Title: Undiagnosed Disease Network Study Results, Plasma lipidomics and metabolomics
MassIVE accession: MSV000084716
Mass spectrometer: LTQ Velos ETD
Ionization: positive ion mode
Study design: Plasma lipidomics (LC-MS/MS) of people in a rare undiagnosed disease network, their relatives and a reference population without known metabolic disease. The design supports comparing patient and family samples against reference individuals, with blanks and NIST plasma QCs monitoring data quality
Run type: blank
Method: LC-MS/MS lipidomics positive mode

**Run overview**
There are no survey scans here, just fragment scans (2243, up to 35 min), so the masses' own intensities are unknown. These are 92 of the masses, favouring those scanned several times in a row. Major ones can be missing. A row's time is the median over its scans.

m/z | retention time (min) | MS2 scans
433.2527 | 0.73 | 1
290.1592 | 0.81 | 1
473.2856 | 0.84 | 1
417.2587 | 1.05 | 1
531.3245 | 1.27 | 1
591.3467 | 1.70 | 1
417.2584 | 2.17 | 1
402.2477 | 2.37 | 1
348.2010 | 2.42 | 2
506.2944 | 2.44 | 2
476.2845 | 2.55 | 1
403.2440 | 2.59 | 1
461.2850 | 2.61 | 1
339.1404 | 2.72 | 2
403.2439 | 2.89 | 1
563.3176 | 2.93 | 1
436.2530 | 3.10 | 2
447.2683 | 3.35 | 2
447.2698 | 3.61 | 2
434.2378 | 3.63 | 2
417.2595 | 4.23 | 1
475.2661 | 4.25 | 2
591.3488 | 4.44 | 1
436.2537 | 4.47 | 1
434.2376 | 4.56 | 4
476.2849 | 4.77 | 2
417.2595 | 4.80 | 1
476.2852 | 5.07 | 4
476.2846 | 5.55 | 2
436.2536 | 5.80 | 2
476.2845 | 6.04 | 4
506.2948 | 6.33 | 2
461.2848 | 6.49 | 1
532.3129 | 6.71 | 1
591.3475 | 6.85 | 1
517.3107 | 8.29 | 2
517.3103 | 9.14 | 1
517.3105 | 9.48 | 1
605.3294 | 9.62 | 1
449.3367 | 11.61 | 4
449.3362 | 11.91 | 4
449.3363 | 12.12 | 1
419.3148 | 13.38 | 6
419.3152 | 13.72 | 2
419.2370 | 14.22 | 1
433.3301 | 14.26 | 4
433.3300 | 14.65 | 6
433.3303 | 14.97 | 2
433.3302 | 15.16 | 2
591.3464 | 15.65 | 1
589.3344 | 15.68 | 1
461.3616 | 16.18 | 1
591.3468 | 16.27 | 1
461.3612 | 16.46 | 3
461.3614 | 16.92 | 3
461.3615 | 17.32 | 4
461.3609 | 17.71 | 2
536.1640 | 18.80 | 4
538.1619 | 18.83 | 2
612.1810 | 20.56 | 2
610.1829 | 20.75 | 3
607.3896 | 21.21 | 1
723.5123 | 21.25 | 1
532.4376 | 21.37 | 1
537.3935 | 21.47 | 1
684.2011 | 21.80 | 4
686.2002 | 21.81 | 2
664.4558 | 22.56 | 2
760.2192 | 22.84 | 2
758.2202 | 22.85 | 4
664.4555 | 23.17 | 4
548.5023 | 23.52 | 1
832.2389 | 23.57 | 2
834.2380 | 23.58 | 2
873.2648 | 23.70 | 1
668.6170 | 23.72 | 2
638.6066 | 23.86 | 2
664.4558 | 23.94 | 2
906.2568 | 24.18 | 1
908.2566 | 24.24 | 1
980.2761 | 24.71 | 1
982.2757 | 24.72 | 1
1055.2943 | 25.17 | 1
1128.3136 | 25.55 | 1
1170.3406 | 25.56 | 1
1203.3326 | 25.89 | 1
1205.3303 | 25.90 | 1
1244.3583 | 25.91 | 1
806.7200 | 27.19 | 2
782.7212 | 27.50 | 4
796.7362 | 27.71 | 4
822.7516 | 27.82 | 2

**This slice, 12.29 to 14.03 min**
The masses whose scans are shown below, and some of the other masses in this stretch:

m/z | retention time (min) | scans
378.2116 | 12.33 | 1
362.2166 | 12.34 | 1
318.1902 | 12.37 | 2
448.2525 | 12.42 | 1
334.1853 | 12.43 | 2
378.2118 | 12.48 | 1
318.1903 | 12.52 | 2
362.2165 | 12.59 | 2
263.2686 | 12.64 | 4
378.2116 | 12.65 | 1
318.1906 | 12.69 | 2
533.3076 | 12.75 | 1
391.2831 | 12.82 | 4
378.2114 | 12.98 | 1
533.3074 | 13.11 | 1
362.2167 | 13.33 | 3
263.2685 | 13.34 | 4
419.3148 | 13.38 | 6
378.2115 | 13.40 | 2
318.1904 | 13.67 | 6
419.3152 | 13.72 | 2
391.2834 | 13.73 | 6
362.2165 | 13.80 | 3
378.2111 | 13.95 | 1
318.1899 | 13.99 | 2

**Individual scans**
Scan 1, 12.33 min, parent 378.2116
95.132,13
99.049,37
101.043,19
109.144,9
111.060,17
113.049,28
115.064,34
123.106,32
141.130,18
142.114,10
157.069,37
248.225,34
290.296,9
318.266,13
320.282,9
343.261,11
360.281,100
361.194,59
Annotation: Best ion formula, uncertain: C17H32NO8+. A better scan would help confirm this.

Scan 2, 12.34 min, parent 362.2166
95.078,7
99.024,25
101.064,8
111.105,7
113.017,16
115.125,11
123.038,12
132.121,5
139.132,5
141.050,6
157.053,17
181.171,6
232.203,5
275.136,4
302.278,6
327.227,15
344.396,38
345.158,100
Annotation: Ion formula C17H32NO7+; adduct and structure open. A better scan would help confirm this.

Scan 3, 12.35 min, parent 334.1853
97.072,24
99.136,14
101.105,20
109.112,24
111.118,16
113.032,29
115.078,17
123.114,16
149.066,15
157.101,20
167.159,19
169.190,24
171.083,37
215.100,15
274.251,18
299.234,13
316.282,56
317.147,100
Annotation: Best ion formula, uncertain: C15H28NO7+. A better scan would help confirm this.

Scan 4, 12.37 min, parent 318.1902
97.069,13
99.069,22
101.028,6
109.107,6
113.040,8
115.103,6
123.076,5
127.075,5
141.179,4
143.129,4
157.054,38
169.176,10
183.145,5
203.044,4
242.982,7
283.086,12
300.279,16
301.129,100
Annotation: Ion formula C15H28NO6+; adduct and structure open. A better scan would help confirm this. Some main peaks are unassigned, so the spectrum may be mixed.

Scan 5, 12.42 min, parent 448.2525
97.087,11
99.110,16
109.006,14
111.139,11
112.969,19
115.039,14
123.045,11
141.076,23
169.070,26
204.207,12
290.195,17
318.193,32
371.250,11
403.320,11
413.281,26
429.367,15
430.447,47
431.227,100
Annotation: Losses from the precursor: NH3 to 431.227. Low-mass fragments fit 141.076 C5H9N4O+, 115.039 C5H7O3+.

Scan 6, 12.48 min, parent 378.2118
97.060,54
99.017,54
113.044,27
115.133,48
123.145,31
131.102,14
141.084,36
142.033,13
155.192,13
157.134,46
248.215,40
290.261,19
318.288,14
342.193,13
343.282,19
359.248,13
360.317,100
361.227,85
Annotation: Best ion formula, uncertain: C17H32NO8+. A better scan would help confirm this. Some main peaks are unassigned, so the spectrum may be mixed.

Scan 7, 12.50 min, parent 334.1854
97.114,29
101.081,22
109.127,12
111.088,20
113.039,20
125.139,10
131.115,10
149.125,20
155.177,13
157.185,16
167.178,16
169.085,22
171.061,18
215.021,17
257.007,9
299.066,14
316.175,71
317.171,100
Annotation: Ion formula C15H28NO7+; adduct and structure open. A better scan would help confirm this.

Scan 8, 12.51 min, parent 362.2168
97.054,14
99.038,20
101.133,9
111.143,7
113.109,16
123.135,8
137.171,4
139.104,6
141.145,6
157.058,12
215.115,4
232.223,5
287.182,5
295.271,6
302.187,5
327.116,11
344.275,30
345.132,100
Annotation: Ion formula C17H32NO7+; adduct and structure open. A better scan would help confirm this.

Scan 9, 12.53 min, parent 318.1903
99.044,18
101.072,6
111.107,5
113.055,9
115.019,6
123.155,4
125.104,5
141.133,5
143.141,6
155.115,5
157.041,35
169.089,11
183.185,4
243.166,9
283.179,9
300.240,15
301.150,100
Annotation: Ion formula C15H28NO6+; adduct and structure open. A better scan would help confirm this.

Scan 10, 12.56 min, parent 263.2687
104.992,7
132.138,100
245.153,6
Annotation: Best ion formula, uncertain: C14H35N2O2+.
Peak assignments: 132.138: C7H18NO+

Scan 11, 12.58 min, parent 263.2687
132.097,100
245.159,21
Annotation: Best ion formula, uncertain: C14H35N2O2+. A better scan would help confirm this. Some main peaks are unassigned, so the spectrum may be mixed.

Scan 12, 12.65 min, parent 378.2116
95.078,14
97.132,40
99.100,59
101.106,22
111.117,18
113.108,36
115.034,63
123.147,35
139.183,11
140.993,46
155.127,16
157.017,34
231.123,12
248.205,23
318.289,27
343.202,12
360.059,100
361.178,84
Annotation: Best ion formula, uncertain: C17H32NO8+. A better scan would help confirm this.

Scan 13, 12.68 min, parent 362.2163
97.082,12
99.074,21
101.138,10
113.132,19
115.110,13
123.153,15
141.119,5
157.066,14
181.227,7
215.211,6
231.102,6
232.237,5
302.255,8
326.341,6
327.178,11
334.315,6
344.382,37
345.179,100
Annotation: Ion formula C17H32NO7+; adduct and structure open. A better scan would help confirm this.

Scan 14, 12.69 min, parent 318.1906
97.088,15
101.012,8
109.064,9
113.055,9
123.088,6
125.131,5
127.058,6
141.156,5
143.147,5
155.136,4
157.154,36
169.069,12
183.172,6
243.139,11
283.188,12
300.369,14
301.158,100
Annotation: Ion formula C15H28NO6+; adduct and structure open. A better scan would help confirm this. Some main peaks are unassigned, so the spectrum may be mixed.

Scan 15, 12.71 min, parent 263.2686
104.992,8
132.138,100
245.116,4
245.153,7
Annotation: Best ion formula, uncertain: C14H35N2O2+.
Peak assignments: 132.138: C7H18NO+

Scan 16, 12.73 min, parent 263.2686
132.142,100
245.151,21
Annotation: Best ion formula, uncertain: C14H35N2O2+. A better scan would help confirm this. Some main peaks are unassigned, so the spectrum may be mixed.

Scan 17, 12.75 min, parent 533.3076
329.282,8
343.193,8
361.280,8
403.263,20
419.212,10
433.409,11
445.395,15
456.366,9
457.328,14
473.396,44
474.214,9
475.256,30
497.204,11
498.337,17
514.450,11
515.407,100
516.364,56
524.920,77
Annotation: Best ion formula, uncertain: C30H45O8+. A better scan would help confirm this.

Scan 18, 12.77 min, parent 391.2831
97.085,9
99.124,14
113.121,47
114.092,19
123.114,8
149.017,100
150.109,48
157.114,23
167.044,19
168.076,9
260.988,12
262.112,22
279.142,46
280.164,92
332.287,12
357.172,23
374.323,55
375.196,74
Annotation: Best ion formula, uncertain: C24H39O4+. A better scan would help confirm this. Some main peaks are unassigned, so the spectrum may be mixed.

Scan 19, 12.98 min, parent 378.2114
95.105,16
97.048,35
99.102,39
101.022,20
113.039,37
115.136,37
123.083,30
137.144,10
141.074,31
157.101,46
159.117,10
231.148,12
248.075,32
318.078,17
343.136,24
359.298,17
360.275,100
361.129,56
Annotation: Low-mass fragments fit 159.117 C12H15+, 157.101 C12H13+, 113.039 C9H5+.

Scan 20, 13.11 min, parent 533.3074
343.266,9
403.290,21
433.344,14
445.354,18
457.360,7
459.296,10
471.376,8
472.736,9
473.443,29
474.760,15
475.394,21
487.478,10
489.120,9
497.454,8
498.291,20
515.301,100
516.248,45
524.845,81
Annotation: Best ion formula, uncertain: C28H46NaO8+. A better scan would help confirm this.

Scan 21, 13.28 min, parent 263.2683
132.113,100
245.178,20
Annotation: Best ion formula, uncertain: C14H35N2O2+. A better scan would help confirm this. Some main peaks are unassigned, so the spectrum may be mixed.

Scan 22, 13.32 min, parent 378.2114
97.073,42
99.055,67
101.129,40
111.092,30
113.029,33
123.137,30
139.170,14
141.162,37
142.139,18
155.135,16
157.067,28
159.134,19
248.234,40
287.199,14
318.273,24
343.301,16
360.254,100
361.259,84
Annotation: Low-mass fragments fit 111.092 C6H11N2+, 99.055 C4H7N2O+.

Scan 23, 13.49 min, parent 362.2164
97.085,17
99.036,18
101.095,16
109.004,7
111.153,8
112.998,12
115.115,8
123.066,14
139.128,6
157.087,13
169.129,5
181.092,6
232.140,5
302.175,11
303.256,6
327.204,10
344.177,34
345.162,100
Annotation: Ion formula C17H32NO7+; adduct and structure open. A better scan would help confirm this.

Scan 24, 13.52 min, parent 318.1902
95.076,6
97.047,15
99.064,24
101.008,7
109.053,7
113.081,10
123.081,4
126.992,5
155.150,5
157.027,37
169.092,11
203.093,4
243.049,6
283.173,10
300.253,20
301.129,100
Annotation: Ion formula C15H28NO6+; adduct and structure open. A better scan would help confirm this. Some main peaks are unassigned, so the spectrum may be mixed.

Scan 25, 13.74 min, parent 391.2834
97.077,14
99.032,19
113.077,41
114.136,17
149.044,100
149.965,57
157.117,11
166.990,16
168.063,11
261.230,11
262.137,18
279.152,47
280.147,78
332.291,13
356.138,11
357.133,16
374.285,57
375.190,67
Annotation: Best ion formula, uncertain: C24H39O4+. A better scan would help confirm this. Some main peaks are unassigned, so the spectrum may be mixed.

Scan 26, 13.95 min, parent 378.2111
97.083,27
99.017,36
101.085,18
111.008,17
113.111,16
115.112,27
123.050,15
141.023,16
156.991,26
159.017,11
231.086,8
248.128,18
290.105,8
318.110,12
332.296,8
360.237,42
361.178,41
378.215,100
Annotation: Low-mass fragments fit 115.112 C7H15O+, 111.008 C5H3O3+.

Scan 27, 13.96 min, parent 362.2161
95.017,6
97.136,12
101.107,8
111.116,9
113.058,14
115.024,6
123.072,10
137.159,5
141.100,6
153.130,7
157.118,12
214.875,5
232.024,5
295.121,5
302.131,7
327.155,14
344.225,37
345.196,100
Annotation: Ion formula C17H32NO7+; adduct and structure open. A better scan would help confirm this.

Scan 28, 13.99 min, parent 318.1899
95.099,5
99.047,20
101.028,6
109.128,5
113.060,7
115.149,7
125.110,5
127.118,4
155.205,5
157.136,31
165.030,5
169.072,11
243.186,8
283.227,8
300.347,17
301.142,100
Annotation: Ion formula C15H28NO6+; adduct and structure open. A better scan would help confirm this. Some main peaks are unassigned, so the spectrum may be mixed.

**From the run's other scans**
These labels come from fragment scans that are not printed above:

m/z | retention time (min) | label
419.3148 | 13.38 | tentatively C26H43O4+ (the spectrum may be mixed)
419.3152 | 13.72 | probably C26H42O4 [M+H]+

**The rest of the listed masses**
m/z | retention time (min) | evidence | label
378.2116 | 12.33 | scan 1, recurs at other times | tentatively C17H32NO8+ (perhaps background, or a peak's tail)
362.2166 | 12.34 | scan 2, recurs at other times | probably C17H32NO7+ (perhaps background, or a peak's tail)
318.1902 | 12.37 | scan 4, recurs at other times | probably C15H28NO6+ (the spectrum may be mixed) (perhaps background, or a peak's tail)
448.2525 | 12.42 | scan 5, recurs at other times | unknown (perhaps background, or a peak's tail)
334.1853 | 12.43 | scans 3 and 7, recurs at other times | tentatively C15H28NO7+ (perhaps background, or a peak's tail)
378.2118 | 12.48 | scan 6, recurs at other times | tentatively C17H32NO8+ (the spectrum may be mixed) (perhaps background, or a peak's tail)
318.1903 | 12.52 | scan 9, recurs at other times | probably C15H28NO6+ (perhaps background, or a peak's tail)
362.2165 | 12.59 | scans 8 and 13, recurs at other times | probably C17H32NO7+ (perhaps background, or a peak's tail)
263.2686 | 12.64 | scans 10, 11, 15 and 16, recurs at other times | tentatively C14H35N2O2+ (perhaps background, or a peak's tail)
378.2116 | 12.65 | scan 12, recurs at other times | tentatively C17H32NO8+ (perhaps background, or a peak's tail)
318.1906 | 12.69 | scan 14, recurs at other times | probably C15H28NO6+ (the spectrum may be mixed) (perhaps background, or a peak's tail)
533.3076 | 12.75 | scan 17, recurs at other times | tentatively C30H45O8+ (perhaps background, or a peak's tail)
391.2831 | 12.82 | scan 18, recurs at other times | tentatively C24H39O4+ (the spectrum may be mixed) (perhaps background, or a peak's tail)
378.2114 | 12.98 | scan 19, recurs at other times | unknown (perhaps background, or a peak's tail)
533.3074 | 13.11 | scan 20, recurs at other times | tentatively C28H46NaO8+ (perhaps background, or a peak's tail)
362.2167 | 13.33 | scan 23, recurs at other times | probably C17H32NO7+ (perhaps background, or a peak's tail)
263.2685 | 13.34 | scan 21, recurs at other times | tentatively C14H35N2O2+ (the spectrum may be mixed) (perhaps background, or a peak's tail)
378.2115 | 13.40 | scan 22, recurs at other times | unknown (perhaps background, or a peak's tail)
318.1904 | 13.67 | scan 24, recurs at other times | probably C15H28NO6+ (the spectrum may be mixed) (perhaps background, or a peak's tail)
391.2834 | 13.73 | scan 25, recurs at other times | tentatively C24H39O4+ (the spectrum may be mixed) (perhaps background, or a peak's tail)
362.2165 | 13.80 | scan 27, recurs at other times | probably C17H32NO7+ (perhaps background, or a peak's tail)
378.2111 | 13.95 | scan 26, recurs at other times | unknown (perhaps background, or a peak's tail)
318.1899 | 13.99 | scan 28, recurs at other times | probably C15H28NO6+ (the spectrum may be mixed) (perhaps background, or a peak's tail)